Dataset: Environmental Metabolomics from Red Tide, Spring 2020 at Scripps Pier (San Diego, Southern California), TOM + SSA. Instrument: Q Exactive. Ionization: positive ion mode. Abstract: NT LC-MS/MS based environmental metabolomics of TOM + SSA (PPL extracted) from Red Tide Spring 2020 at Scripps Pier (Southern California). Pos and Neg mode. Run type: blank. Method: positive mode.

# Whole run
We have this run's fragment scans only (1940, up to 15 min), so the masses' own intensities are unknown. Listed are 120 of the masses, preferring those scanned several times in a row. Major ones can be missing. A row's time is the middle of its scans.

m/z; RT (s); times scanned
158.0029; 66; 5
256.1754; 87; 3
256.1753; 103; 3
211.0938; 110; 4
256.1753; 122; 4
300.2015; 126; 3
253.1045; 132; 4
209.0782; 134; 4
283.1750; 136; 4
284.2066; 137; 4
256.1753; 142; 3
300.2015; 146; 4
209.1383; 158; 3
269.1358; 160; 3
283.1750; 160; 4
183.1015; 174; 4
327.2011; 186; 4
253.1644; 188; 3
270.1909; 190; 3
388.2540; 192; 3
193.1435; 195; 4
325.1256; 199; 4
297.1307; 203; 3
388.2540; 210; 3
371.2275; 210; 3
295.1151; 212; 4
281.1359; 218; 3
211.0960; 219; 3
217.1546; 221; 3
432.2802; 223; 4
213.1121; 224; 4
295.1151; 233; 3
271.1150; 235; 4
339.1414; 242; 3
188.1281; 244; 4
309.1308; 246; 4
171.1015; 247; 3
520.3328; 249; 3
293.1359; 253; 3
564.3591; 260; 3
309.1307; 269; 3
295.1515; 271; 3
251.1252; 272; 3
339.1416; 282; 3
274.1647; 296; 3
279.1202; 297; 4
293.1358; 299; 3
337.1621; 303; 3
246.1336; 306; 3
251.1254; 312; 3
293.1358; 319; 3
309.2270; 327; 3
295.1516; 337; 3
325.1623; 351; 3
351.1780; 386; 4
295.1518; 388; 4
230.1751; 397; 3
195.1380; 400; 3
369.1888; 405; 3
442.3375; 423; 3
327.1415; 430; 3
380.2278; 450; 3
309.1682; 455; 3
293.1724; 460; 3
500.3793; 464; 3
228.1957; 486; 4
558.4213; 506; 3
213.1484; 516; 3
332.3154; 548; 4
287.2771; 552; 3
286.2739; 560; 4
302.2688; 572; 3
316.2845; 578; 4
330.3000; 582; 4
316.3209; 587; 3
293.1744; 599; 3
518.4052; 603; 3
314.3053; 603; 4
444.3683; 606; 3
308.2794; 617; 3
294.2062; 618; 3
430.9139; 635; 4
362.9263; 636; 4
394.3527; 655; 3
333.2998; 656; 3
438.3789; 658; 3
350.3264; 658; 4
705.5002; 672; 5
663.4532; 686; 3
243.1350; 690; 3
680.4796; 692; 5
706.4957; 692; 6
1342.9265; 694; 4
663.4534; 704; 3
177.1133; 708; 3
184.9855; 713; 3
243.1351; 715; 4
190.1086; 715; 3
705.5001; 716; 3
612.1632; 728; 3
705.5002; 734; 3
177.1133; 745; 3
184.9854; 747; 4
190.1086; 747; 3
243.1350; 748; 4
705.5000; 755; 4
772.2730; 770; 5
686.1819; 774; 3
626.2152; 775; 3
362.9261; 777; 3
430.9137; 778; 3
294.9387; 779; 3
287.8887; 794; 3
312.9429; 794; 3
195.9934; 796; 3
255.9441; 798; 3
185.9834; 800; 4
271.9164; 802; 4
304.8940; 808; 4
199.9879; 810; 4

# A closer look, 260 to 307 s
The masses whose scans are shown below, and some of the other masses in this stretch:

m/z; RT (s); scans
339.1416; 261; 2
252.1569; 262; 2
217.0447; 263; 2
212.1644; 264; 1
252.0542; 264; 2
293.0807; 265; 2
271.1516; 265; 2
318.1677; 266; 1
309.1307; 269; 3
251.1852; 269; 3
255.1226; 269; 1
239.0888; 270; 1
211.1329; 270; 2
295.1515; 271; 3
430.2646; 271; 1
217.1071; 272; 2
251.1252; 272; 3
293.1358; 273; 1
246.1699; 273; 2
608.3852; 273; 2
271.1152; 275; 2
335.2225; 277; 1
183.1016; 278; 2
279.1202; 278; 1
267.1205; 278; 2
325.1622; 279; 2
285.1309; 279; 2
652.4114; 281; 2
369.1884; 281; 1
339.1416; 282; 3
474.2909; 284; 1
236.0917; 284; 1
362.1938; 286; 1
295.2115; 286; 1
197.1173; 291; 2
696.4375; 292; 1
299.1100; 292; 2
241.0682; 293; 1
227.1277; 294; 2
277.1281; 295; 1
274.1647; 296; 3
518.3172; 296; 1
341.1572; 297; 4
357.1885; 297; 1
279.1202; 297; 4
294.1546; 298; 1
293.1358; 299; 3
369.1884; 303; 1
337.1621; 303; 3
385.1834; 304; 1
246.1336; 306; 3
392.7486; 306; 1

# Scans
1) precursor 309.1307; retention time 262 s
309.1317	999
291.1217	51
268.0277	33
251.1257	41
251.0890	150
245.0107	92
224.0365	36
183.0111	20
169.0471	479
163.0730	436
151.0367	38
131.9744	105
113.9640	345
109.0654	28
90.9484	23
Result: C14H22NaO6+; most likely C14H22O6 as [M+Na]+. No structure assigned. (p = 0.98).
Peak formulas, by exact mass:
- 309.1317 precursor
- 291.1217 C14H20NaO5+ (H2O lost)
- 251.1257 C12H20NaO4+ (C2H2O2 lost)
- 251.0890 C11H16NaO5+ (C3H6O lost)
- 169.0471 C6H10NaO4+
- 163.0730 C8H12NaO2+
- 151.0367 C6H8NaO3+
- 109.0654 C7H9O+

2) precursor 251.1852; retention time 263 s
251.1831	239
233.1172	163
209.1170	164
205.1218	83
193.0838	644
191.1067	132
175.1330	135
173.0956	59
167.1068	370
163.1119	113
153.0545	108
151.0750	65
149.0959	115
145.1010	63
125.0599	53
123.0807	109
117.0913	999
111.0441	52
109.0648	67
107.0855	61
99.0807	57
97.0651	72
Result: C12H27O5+; most likely C12H26O5 as [M+H]+. No structure assigned. (p = 0.94). Class: Organooxygen compounds.
Chance of each structure for C12H26O5 [M+H]+:
- Tetrapropylene glycol, CC(O)COC(C)COC(C)COC(C)CO, p=0.16
- 3-[3-[3-(3-hydroxypropoxy)propoxy]propoxy]propan-1-ol, OCCCOCCCOCCCOCCCO, p=0.07
- CC(O)COC(C)COCC(C)OCC(C)O, p=0.06
- CC(O)COCC(C)OC(C)COCC(C)O, p=0.04
- none of these, p=0.67
Peak formulas, by exact mass:
- 251.1831 precursor
- 175.1330 C9H19O3+ (C3H8O2 lost)
- 167.1068 C10H15O2+
- 163.1119 C11H15O+
- 149.0959 C10H13O+
- 125.0599 C7H9O2+
- 123.0807 C8H11O+
- 117.0913 C6H13O2+
- 111.0441 C6H7O2+
- 109.0648 C7H9O+
- 107.0855 C8H11+
- 99.0807 C6H11O+
- 97.0651 C6H9O+

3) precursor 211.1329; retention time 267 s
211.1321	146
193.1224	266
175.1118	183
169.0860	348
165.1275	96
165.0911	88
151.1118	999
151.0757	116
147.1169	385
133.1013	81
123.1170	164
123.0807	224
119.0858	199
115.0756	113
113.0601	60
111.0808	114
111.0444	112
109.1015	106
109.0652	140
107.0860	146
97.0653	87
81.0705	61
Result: Ion formula C12H19O3+; adduct and structure open. (p = 1.00).
Peak formulas, by exact mass:
- 211.1321 precursor
- 193.1224 C12H17O2+ (H2O lost)
- 175.1118 C12H15O+ (2 H2O lost)
- 169.0860 C9H13O3+ (C3H6 lost)
- 165.1275 C11H17O+ (CH2O2 lost)
- 165.0911 C10H13O2+ (C2H6O lost)
- 151.1118 C10H15O+ (C2H4O2 lost)
- 151.0757 C9H11O2+ (C3H8O lost)
- 147.1169 C11H15+ (CH2O2 + H2O lost)
- 133.1013 C10H13+ (C2H6O3 lost)
- 123.1170 C9H15+ (C3H4O3 lost)
- 123.0807 C8H11O+ (C4H8O2 lost)
- 119.0858 C9H11+ (C3H8O3 lost)
- 115.0756 C6H11O2+ (C6H8O lost)
- 113.0601 C6H9O2+ (C6H10O lost)
- 111.0808 C7H11O+
- 111.0444 C6H7O2+
- 109.1015 C8H13+
- 109.0652 C7H9O+
- 107.0860 C8H11+
- 97.0653 C6H9O+
- 81.0705 C6H9+

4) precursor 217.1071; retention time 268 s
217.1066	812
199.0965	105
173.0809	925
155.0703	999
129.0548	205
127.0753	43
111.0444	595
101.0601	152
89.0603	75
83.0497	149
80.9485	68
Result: Ion formula C10H17O5+; adduct and structure open. (p = 0.99).
Peak formulas, by exact mass:
- 217.1066 precursor
- 199.0965 C10H15O4+ (H2O lost)
- 173.0809 C8H13O4+ (C2H4O lost)
- 155.0703 C8H11O3+ (C2H6O2 lost)
- 129.0548 C6H9O3+ (C4H8O2 lost)
- 127.0753 C7H11O2+ (C3H6O3 lost)
- 111.0444 C6H7O2+
- 101.0601 C5H9O2+
- 89.0603 C4H9O2+
- 83.0497 C5H7O+

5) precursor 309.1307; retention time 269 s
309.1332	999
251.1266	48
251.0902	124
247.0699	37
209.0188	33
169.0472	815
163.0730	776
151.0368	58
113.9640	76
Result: C14H22NaO6+; most likely C14H22O6 as [M+Na]+. No structure assigned. (p = 0.97).
Peak formulas, by exact mass:
- 309.1332 precursor
- 251.1266 C12H20NaO4+ (C2H2O2 lost)
- 251.0902 C11H16NaO5+ (C3H6O lost)
- 169.0472 C6H10NaO4+
- 163.0730 C8H12NaO2+
- 151.0368 C6H8NaO3+

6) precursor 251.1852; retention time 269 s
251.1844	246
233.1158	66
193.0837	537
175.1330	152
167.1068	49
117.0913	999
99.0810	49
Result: C12H27O5+; most likely C12H26O5 as [M+H]+. No structure assigned. (p = 0.97). Class: Organooxygen compounds.
Chance of each structure for C12H26O5 [M+H]+:
- Tetrapropylene glycol, CC(O)COC(C)COC(C)COC(C)CO, p=0.45
- CC(O)COC(C)COCC(C)OCC(C)O, p=0.08
- CC(O)COCC(C)OC(C)COCC(C)O, p=0.07
- 1-[2-[2-(2-hydroxypropoxy)propoxy]propoxy]propan-2-ol, CC(O)COCC(C)OCC(C)OCC(C)O, p=0.05
- CC(CO)OC(C)COCC(C)OC(C)CO (in silico), p=0.03
- none of these, p=0.32
Peak formulas, by exact mass:
- 251.1844 precursor
- 175.1330 C9H19O3+ (C3H8O2 lost)
- 167.1068 C10H15O2+
- 117.0913 C6H13O2+
- 99.0810 C6H11O+

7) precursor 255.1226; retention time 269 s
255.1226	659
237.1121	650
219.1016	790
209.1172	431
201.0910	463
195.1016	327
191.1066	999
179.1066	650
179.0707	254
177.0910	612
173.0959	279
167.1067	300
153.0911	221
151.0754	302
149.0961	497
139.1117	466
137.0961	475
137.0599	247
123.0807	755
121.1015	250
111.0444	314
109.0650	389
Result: Ion formula C13H19O5+; adduct and structure open. (p = 1.00).
Peak formulas, by exact mass:
- 255.1226 precursor
- 237.1121 C13H17O4+ (H2O lost)
- 219.1016 C13H15O3+ (2 H2O lost)
- 209.1172 C12H17O3+ (CH2O2 lost)
- 201.0910 C13H13O2+ (3 H2O lost)
- 195.1016 C11H15O3+ (C2H4O2 lost)
- 191.1066 C12H15O2+ (CH2O2 + H2O lost)
- 179.1066 C11H15O2+ (C2H4O3 lost)
- 179.0707 C10H11O3+ (C3H8O2 lost)
- 177.0910 C11H13O2+ (C2H6O3 lost)
- 173.0959 C12H13O+
- 167.1067 C10H15O2+ (C3H4O3 lost)
- 153.0911 C9H13O2+
- 151.0754 C9H11O2+
- 149.0961 C10H13O+
- 139.1117 C9H15O+
- 137.0961 C9H13O+
- 137.0599 C8H9O2+
- 123.0807 C8H11O+
- 121.1015 C9H13+
- 111.0444 C6H7O2+
- 109.0650 C7H9O+

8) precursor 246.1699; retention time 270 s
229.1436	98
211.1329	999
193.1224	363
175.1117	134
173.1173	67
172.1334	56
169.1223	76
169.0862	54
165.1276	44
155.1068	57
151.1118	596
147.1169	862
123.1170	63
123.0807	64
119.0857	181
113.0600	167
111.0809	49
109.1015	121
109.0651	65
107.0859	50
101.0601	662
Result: Ion formula C12H24NO4+; adduct and structure open. (p = 1.00).
Peak formulas, by exact mass:
- 229.1436 C12H21O4+ (NH3 lost)
- 211.1329 C12H19O3+ (H2O + NH3 lost)
- 193.1224 C12H17O2+ (2 H2O + NH3 lost)
- 175.1117 C12H15O+
- 173.1173 C9H17O3+ (C3H7NO lost)
- 172.1334 C9H18NO2+ (C3H6O2 lost)
- 169.1223 C10H17O2+ (C2H7NO2 lost)
- 169.0862 C9H13O3+
- 165.1276 C11H17O+
- 155.1068 C9H15O2+ (C3H9NO2 lost)
- 151.1118 C10H15O+
- 147.1169 C11H15+
- 123.1170 C9H15+
- 123.0807 C8H11O+
- 119.0857 C9H11+
- 113.0600 C6H9O2+
- 111.0809 C7H11O+
- 109.1015 C8H13+
- 109.0651 C7H9O+
- 107.0859 C8H11+
- 101.0601 C5H9O2+

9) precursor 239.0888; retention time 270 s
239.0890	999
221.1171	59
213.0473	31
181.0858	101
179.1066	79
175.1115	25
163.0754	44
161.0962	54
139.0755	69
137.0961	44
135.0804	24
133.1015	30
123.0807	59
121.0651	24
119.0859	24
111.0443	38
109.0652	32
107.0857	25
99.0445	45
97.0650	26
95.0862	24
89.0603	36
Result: C10H16NaO5+; most likely C10H16O5 as [M+Na]+. No structure assigned. (p = 0.78).
Peak formulas, by exact mass:
- 239.0890 precursor
- 181.0858 C10H13O3+
- 163.0754 C10H11O2+
- 139.0755 C8H11O2+
- 137.0961 C9H13O+
- 135.0804 C9H11O+
- 123.0807 C8H11O+
- 121.0651 C8H9O+
- 119.0859 C9H11+
- 111.0443 C6H7O2+
- 109.0652 C7H9O+
- 107.0857 C8H11+
- 99.0445 C5H7O2+
- 97.0650 C6H9O+
- 95.0862 C7H11+
- 89.0603 C4H9O2+

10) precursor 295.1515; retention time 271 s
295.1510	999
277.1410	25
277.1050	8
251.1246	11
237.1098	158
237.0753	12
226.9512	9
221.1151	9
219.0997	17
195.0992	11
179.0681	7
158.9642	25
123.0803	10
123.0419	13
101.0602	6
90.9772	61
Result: Best ion formula, uncertain: C14H24NaO5+. (p = 0.58).
Peak formulas, by exact mass:
- 295.1510 precursor
- 277.1410 C14H22NaO4+ (H2O lost)
- 237.1098 C11H18NaO4+ (C3H6O lost)
- 221.1151 C11H18NaO3+ (C3H6O2 lost)
- 219.0997 C11H16NaO3+ (C3H8O2 lost)
- 195.0992 C9H16NaO3+
- 179.0681 C8H12NaO3+
- 123.0803 C8H11O+
- 123.0419 C5H8NaO2+
- 101.0602 C5H9O2+

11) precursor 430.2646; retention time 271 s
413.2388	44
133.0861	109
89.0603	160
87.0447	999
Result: C18H40NO10+; most likely C18H36O10 as [M+NH4]+. No structure assigned. (p = 1.00).
Chance of each structure for C18H36O10 [M+NH4]+:
- CC(=O)OCCOCCOCCOCCOCCOCCOCCOCCO (in silico), p=0.19
- OCCOCCOCCOC=COCCOCCOCCOCCOCCO, p=0.04
- none of these, p=0.77
Peak formulas, by exact mass:
- 413.2388 C18H37O10+ (NH3 lost)
- 133.0861 C6H13O3+
- 89.0603 C4H9O2+
- 87.0447 C4H7O2+

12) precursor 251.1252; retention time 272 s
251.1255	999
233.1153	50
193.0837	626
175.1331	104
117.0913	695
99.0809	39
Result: C12H20NaO4+; most likely C12H20O4 as [M+Na]+. No structure assigned. (p = 0.82).
Peak formulas, by exact mass:
- 251.1255 precursor
- 233.1153 C12H18NaO3+ (H2O lost)
- 193.0837 C9H14NaO3+ (C3H6O lost)
- 175.1331 C9H19O3+ (C3HNaO lost)
- 117.0913 C6H13O2+
- 99.0809 C6H11O+

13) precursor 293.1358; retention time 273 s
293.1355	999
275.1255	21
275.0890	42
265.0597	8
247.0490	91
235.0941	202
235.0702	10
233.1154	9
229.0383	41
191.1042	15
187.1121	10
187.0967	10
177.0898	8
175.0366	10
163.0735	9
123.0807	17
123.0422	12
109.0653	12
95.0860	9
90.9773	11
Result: C14H22NaO5+; most likely C14H22O5 as [M+Na]+. No structure assigned. (p = 0.95).
Peak formulas, by exact mass:
- 293.1355 precursor
- 275.1255 C14H20NaO4+ (H2O lost)
- 235.0941 C11H16NaO4+ (C3H6O lost)
- 233.1154 C12H18NaO3+ (C2H4O2 lost)
- 191.1042 C10H16NaO2+
- 187.1121 C13H15O+
- 187.0967 C9H15O4+
- 177.0898 C9H14NaO2+
- 175.0366 C8H8NaO3+
- 163.0735 C8H12NaO2+
- 123.0807 C8H11O+
- 123.0422 C5H8NaO2+
- 109.0653 C7H9O+
- 95.0860 C7H11+

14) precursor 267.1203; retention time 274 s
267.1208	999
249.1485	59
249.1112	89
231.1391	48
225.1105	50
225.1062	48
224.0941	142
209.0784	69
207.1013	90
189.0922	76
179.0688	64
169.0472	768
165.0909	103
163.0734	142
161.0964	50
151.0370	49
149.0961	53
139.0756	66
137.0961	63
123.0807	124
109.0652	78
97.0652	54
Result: C12H20NaO5+; most likely C12H20O5 as [M+Na]+. No structure assigned. (p = 0.85).
Peak formulas, by exact mass:
- 267.1208 precursor
- 249.1112 C12H18NaO4+ (H2O lost)
- 225.1105 C10H18NaO4+ (C2H2O lost)
- 209.0784 C9H14NaO4+ (C3H6O lost)
- 207.1013 C12H15O3+
- 189.0922 C12H13O2+
- 179.0688 C8H12NaO3+ (C4H8O2 lost)
- 169.0472 C6H10NaO4+ (C6H10O lost)
- 165.0909 C10H13O2+
- 163.0734 C8H12NaO2+
- 161.0964 C11H13O+
- 151.0370 C6H8NaO3+
- 149.0961 C10H13O+
- 139.0756 C8H11O2+
- 137.0961 C9H13O+
- 123.0807 C8H11O+
- 109.0652 C7H9O+
- 97.0652 C6H9O+

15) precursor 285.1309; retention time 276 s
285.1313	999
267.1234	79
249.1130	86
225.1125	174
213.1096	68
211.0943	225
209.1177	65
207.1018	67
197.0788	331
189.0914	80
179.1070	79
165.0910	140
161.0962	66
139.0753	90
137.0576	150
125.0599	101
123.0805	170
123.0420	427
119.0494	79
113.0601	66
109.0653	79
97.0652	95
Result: Best ion formula, uncertain: C12H22NaO6+. This ion alone may not settle the call. (p = 0.85).
Peak formulas, by exact mass:
- 285.1313 precursor
- 225.1125 C12H17O4+
- 213.1096 C9H18NaO4+ (C3H4O2 lost)
- 211.0943 C9H16NaO4+ (C3H6O2 lost)
- 209.1177 C12H17O3+
- 207.1018 C12H15O3+
- 197.0788 C8H14NaO4+ (C4H8O2 lost)
- 189.0914 C12H13O2+
- 179.1070 C11H15O2+
- 165.0910 C10H13O2+
- 161.0962 C11H13O+
- 139.0753 C8H11O2+
- 137.0576 C6H10NaO2+
- 125.0599 C7H9O2+
- 123.0805 C8H11O+
- 123.0420 C5H8NaO2+
- 119.0494 C8H7O+
- 113.0601 C6H9O2+
- 109.0653 C7H9O+
- 97.0652 C6H9O+

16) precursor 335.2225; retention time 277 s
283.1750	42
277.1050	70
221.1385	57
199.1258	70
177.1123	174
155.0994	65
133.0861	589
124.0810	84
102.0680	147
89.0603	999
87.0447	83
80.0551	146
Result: C20H31O4+; most likely C20H30O4 as [M+H]+. No structure assigned. (p = 0.77).
Chance of each structure for C20H30O4 [M+H]+:
- Prostaglandin J2, CCCCCC(O)C=CC1C(=O)C=CC1CC=CCCCC(=O)O, p=0.28
- none of these, p=0.72
Peak formulas, by exact mass:
- 87.0447 C4H7O2+

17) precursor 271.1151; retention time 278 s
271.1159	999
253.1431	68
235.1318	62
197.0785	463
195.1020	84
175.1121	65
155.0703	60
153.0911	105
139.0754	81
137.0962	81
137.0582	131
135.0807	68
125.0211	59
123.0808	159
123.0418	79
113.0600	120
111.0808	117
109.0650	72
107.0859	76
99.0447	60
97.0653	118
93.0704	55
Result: C11H20NaO6+; most likely C11H20O6 as [M+Na]+. No structure assigned. A better scan would help confirm this. (p = 0.73).
Peak formulas, by exact mass:
- 271.1159 precursor
- 197.0785 C8H14NaO4+ (C3H6O2 lost)
- 195.1020 C11H15O3+
- 155.0703 C8H11O3+
- 153.0911 C9H13O2+
- 139.0754 C8H11O2+
- 137.0962 C9H13O+
- 137.0582 C6H10NaO2+
- 135.0807 C9H11O+
- 125.0211 C4H6NaO3+
- 123.0808 C8H11O+
- 123.0418 C5H8NaO2+
- 113.0600 C6H9O2+
- 111.0808 C7H11O+
- 109.0650 C7H9O+
- 107.0859 C8H11+
- 99.0447 C5H7O2+
- 97.0653 C6H9O+
- 93.0704 C7H9+

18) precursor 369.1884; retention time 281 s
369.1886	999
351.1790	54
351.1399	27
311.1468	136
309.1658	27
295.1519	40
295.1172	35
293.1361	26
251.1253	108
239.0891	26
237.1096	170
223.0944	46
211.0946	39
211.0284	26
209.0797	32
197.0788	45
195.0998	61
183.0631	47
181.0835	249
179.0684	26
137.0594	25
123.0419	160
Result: Best ion formula, uncertain: C17H30NaO7+. (p = 0.60).
Peak formulas, by exact mass:
- 369.1886 precursor
- 351.1790 C17H28NaO6+ (H2O lost)
- 311.1468 C14H24NaO6+ (C3H6O lost)
- 295.1519 C14H24NaO5+ (C3H6O2 lost)
- 295.1172 C13H20NaO6+ (C4H10O lost)
- 293.1361 C14H22NaO5+ (C3H8O2 lost)
- 251.1253 C12H20NaO4+
- 239.0891 C10H16NaO5+
- 237.1096 C11H18NaO4+
- 223.0944 C10H16NaO4+
- 211.0946 C9H16NaO4+
- 209.0797 C9H14NaO4+
- 197.0788 C8H14NaO4+
- 195.0998 C9H16NaO3+
- 183.0631 C7H12NaO4+
- 181.0835 C8H14NaO3+
- 179.0684 C8H12NaO3+
- 137.0594 C8H9O2+
- 123.0419 C5H8NaO2+

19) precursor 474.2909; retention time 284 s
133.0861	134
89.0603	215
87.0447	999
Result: C20H44NO11+; most likely C20H40O11 as [M+NH4]+. No structure assigned. (p = 1.00). Class: Organooxygen compounds.
Chance of each structure for C20H40O11 [M+NH4]+:
- CC(=O)OCCOCCOCCOCCOCCOCCOCCOCCOCCO (in silico), p=0.23
- none of these, p=0.77
Peak formulas, by exact mass:
- 133.0861 C6H13O3+
- 89.0603 C4H9O2+
- 87.0447 C4H7O2+

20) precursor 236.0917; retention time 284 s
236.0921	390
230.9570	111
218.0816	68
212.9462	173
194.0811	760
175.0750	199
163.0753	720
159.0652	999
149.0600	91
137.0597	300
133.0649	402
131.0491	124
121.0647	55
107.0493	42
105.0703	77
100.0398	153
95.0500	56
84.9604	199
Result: Ion formula C12H14NO4+; adduct and structure open. (p = 1.00).
Peak formulas, by exact mass:
- 236.0921 precursor
- 218.0816 C12H12NO3+ (H2O lost)
- 194.0811 C10H12NO3+ (C2H2O lost)
- 175.0750 C11H11O2+ (CH3NO2 lost)
- 163.0753 C10H11O2+ (C2H3NO2 lost)
- 159.0652 C7H11O4+ (C5H3N lost)
- 149.0600 C9H9O2+ (C3H5NO2 lost)
- 137.0597 C8H9O2+ (C4H5NO2 lost)
- 133.0649 C9H9O+
- 131.0491 C9H7O+
- 121.0647 C8H9O+
- 107.0493 C7H7O+
- 105.0703 C8H9+
- 100.0398 C4H6NO2+
- 95.0500 C6H7O+

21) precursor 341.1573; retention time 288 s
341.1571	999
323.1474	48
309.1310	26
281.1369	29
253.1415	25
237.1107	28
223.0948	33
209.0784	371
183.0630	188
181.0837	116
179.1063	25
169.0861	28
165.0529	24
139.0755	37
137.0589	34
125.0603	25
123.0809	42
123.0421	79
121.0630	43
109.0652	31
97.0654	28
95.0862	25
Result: C15H26NaO7+; most likely C15H26O7 as [M+Na]+. No structure assigned. (p = 0.75).
Peak formulas, by exact mass:
- 341.1571 precursor
- 323.1474 C15H24NaO6+ (H2O lost)
- 309.1310 C14H22NaO6+ (CH4O lost)
- 281.1369 C13H22NaO5+ (C2H4O2 lost)
- 253.1415 C12H22NaO4+ (C3H4O3 lost)
- 237.1107 C11H18NaO4+
- 223.0948 C10H16NaO4+
- 209.0784 C9H14NaO4+
- 183.0630 C7H12NaO4+
- 181.0837 C8H14NaO3+
- 179.1063 C11H15O2+
- 169.0861 C9H13O3+
- 165.0529 C7H10NaO3+
- 139.0755 C8H11O2+
- 125.0603 C7H9O2+
- 123.0809 C8H11O+
- 123.0421 C5H8NaO2+
- 121.0630 C6H10NaO+
- 109.0652 C7H9O+
- 97.0654 C6H9O+
- 95.0862 C7H11+

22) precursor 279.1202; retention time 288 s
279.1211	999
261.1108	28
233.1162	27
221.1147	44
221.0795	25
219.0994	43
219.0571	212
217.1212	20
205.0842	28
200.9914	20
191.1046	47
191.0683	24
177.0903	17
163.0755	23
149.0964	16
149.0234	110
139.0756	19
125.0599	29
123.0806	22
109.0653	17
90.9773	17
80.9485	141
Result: C13H20NaO5+; most likely C13H20O5 as [M+Na]+. No structure assigned. A better scan would help confirm this. (p = 0.87).
Peak formulas, by exact mass:
- 279.1211 precursor
- 261.1108 C13H18NaO4+ (H2O lost)
- 233.1162 C12H18NaO3+ (CH2O2 lost)
- 221.1147 C11H18NaO3+ (C2H2O2 lost)
- 221.0795 C10H14NaO4+ (C3H6O lost)
- 219.0994 C11H16NaO3+ (C2H4O2 lost)
- 217.1212 C12H18NaO2+ (CH2O3 lost)
- 205.0842 C10H14NaO3+ (C3H6O2 lost)
- 191.1046 C10H16NaO2+ (C3H4O3 lost)
- 191.0683 C9H12NaO3+ (C4H8O2 lost)
- 163.0755 C10H11O2+
- 149.0964 C10H13O+
- 149.0234 C8H5O3+
- 139.0756 C8H11O2+
- 125.0599 C7H9O2+
- 123.0806 C8H11O+
- 109.0653 C7H9O+

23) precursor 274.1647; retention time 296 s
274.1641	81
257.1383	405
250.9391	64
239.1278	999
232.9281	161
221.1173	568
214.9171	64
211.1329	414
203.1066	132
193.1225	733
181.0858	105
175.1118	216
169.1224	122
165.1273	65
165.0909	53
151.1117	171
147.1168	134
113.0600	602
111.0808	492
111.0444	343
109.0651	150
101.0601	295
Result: Elutes with scan 22, and the two masses fit one molecule, C13H20O5, as [M+Na]+ there and [M+NH4]+ here. That would make the ion C13H24NO5+.
Peak formulas, by exact mass:
- 274.1641 precursor
- 257.1383 C13H21O5+ (NH3 lost)
- 239.1278 C13H19O4+ (H2O + NH3 lost)
- 221.1173 C13H17O3+ (2 H2O + NH3 lost)
- 211.1329 C12H19O3+ (CH5NO2 lost)
- 203.1066 C13H15O2+
- 193.1225 C12H17O2+
- 181.0858 C10H13O3+
- 175.1118 C12H15O+
- 169.1224 C10H17O2+
- 165.1273 C11H17O+
- 165.0909 C10H13O2+
- 151.1117 C10H15O+
- 147.1168 C11H15+
- 113.0600 C6H9O2+
- 111.0808 C7H11O+
- 111.0444 C6H7O2+
- 109.0651 C7H9O+
- 101.0601 C5H9O2+

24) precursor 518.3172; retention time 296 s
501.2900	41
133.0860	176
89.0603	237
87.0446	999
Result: C22H48NO12+; most likely C22H44O12 as [M+NH4]+. No structure assigned. (p = 1.00). Class: Carboxylic acids and derivatives.
Chance of each structure for C22H44O12 [M+NH4]+:
- CC(=O)OCCOCCOCCOCCOCCOCCOCCOCCOCCOCCO (in silico), p=0.21
- COC(=O)CCOCCOCCOCCOCCOCCOCCOCCOCCOCCO, p=0.03
- none of these, p=0.76
Peak formulas, by exact mass:
- 133.0860 C6H13O3+
- 89.0603 C4H9O2+
- 87.0446 C4H7O2+

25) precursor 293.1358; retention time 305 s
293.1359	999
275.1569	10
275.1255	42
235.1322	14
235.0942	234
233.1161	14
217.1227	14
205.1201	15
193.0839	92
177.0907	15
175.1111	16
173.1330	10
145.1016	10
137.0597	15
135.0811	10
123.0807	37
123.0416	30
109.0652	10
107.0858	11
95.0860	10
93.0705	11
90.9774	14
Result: C14H22NaO5+; most likely C14H22O5 as [M+Na]+. No structure assigned. (p = 0.91).
Peak formulas, by exact mass:
- 293.1359 precursor
- 275.1255 C14H20NaO4+ (H2O lost)
- 235.1322 C12H20NaO3+ (C2H2O2 lost)
- 235.0942 C11H16NaO4+ (C3H6O lost)
- 233.1161 C12H18NaO3+ (C2H4O2 lost)
- 217.1227 C14H17O2+
- 205.1201 C11H18NaO2+ (C3H4O3 lost)
- 193.0839 C9H14NaO3+
- 177.0907 C11H13O2+
- 173.1330 C13H17+
- 145.1016 C11H13+
- 137.0597 C8H9O2+
- 135.0811 C9H11O+
- 123.0807 C8H11O+
- 123.0416 C5H8NaO2+
- 109.0652 C7H9O+
- 107.0858 C8H11+
- 95.0860 C7H11+
- 93.0705 C7H9+

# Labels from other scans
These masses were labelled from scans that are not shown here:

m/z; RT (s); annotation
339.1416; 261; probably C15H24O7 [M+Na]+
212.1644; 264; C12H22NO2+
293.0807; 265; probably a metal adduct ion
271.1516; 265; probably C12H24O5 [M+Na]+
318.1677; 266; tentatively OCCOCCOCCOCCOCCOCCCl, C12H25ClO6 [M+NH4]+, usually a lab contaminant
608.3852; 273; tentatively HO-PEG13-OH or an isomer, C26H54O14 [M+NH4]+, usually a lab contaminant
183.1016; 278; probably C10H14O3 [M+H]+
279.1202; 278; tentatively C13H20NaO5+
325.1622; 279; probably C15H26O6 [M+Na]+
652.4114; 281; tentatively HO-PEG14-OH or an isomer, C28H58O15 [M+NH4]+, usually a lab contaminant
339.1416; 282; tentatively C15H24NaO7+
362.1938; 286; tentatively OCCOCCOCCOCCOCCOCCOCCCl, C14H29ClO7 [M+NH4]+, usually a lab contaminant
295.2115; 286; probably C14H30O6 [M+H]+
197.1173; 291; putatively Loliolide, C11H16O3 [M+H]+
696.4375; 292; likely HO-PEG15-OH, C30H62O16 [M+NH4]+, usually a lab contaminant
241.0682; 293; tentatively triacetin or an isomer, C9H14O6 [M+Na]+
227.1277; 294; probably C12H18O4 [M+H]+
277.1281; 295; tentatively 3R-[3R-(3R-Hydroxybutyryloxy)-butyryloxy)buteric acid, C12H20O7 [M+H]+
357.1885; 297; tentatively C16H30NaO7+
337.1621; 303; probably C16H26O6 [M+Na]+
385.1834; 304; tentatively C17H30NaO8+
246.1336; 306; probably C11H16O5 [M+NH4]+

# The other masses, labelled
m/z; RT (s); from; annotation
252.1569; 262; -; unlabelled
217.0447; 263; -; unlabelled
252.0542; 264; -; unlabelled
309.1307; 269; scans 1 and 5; probably C14H22O6 [M+Na]+
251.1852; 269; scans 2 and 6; probably C12H26O5 [M+H]+
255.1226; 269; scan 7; C13H19O5+
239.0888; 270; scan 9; probably C10H16O5 [M+Na]+
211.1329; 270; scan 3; C12H19O3+
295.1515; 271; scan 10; tentatively C14H24NaO5+
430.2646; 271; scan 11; probably C18H36O10 [M+NH4]+
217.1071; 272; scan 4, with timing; probably [M+H]+ of the molecule that gives 239.0888 (C10H16O5)
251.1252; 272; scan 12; probably C12H20O4 [M+Na]+
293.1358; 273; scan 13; probably C14H22O5 [M+Na]+
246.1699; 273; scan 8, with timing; probably [M+NH4]+ of the molecule that gives 251.1252 (C12H20O4)
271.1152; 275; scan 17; probably C11H20O6 [M+Na]+
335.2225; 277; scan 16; probably C20H30O4 [M+H]+
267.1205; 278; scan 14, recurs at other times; probably C12H20O5 [M+Na]+ (perhaps background, or a peak's tail)
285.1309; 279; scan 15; tentatively C12H22NaO6+
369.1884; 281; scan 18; tentatively C17H30NaO7+
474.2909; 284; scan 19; probably C20H40O11 [M+NH4]+
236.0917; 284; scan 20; C12H14NO4+
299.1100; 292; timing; probably [M+Na]+ of the molecule that gives 277.1281 (C12H20O7)
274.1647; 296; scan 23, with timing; probably [M+NH4]+ of the molecule that gives 279.1202 (C13H20O5)
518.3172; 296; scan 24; probably C22H44O12 [M+NH4]+
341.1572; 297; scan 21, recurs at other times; probably C15H26O7 [M+Na]+ (perhaps background, or a peak's tail)
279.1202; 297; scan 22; probably C13H20O5 [M+Na]+
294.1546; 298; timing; probably [M+NH4]+ of the molecule that gives 277.1281 (C12H20O7)
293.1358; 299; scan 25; probably C14H22O5 [M+Na]+
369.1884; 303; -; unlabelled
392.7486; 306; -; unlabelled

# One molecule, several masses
- At 270 s, 2 masses probably come from one molecule, C10H16O5: 239.0888 [M+Na]+ and 217.1071 [M+H]+.
- At 272 s, 2 masses probably come from one molecule, C12H20O4: 251.1252 [M+Na]+ and 246.1699 [M+NH4]+.
- At 295 s, 3 masses probably come from one molecule, tentatively 3R-[3R-(3R-Hydroxybutyryloxy)-butyryloxy)buteric acid (C12H20O7): 277.1281 [M+H]+, 299.1100 [M+Na]+ and 294.1546 [M+NH4]+.
- At 297 s, 2 masses probably come from one molecule, C13H20O5: 279.1202 [M+Na]+ and 274.1647 [M+NH4]+.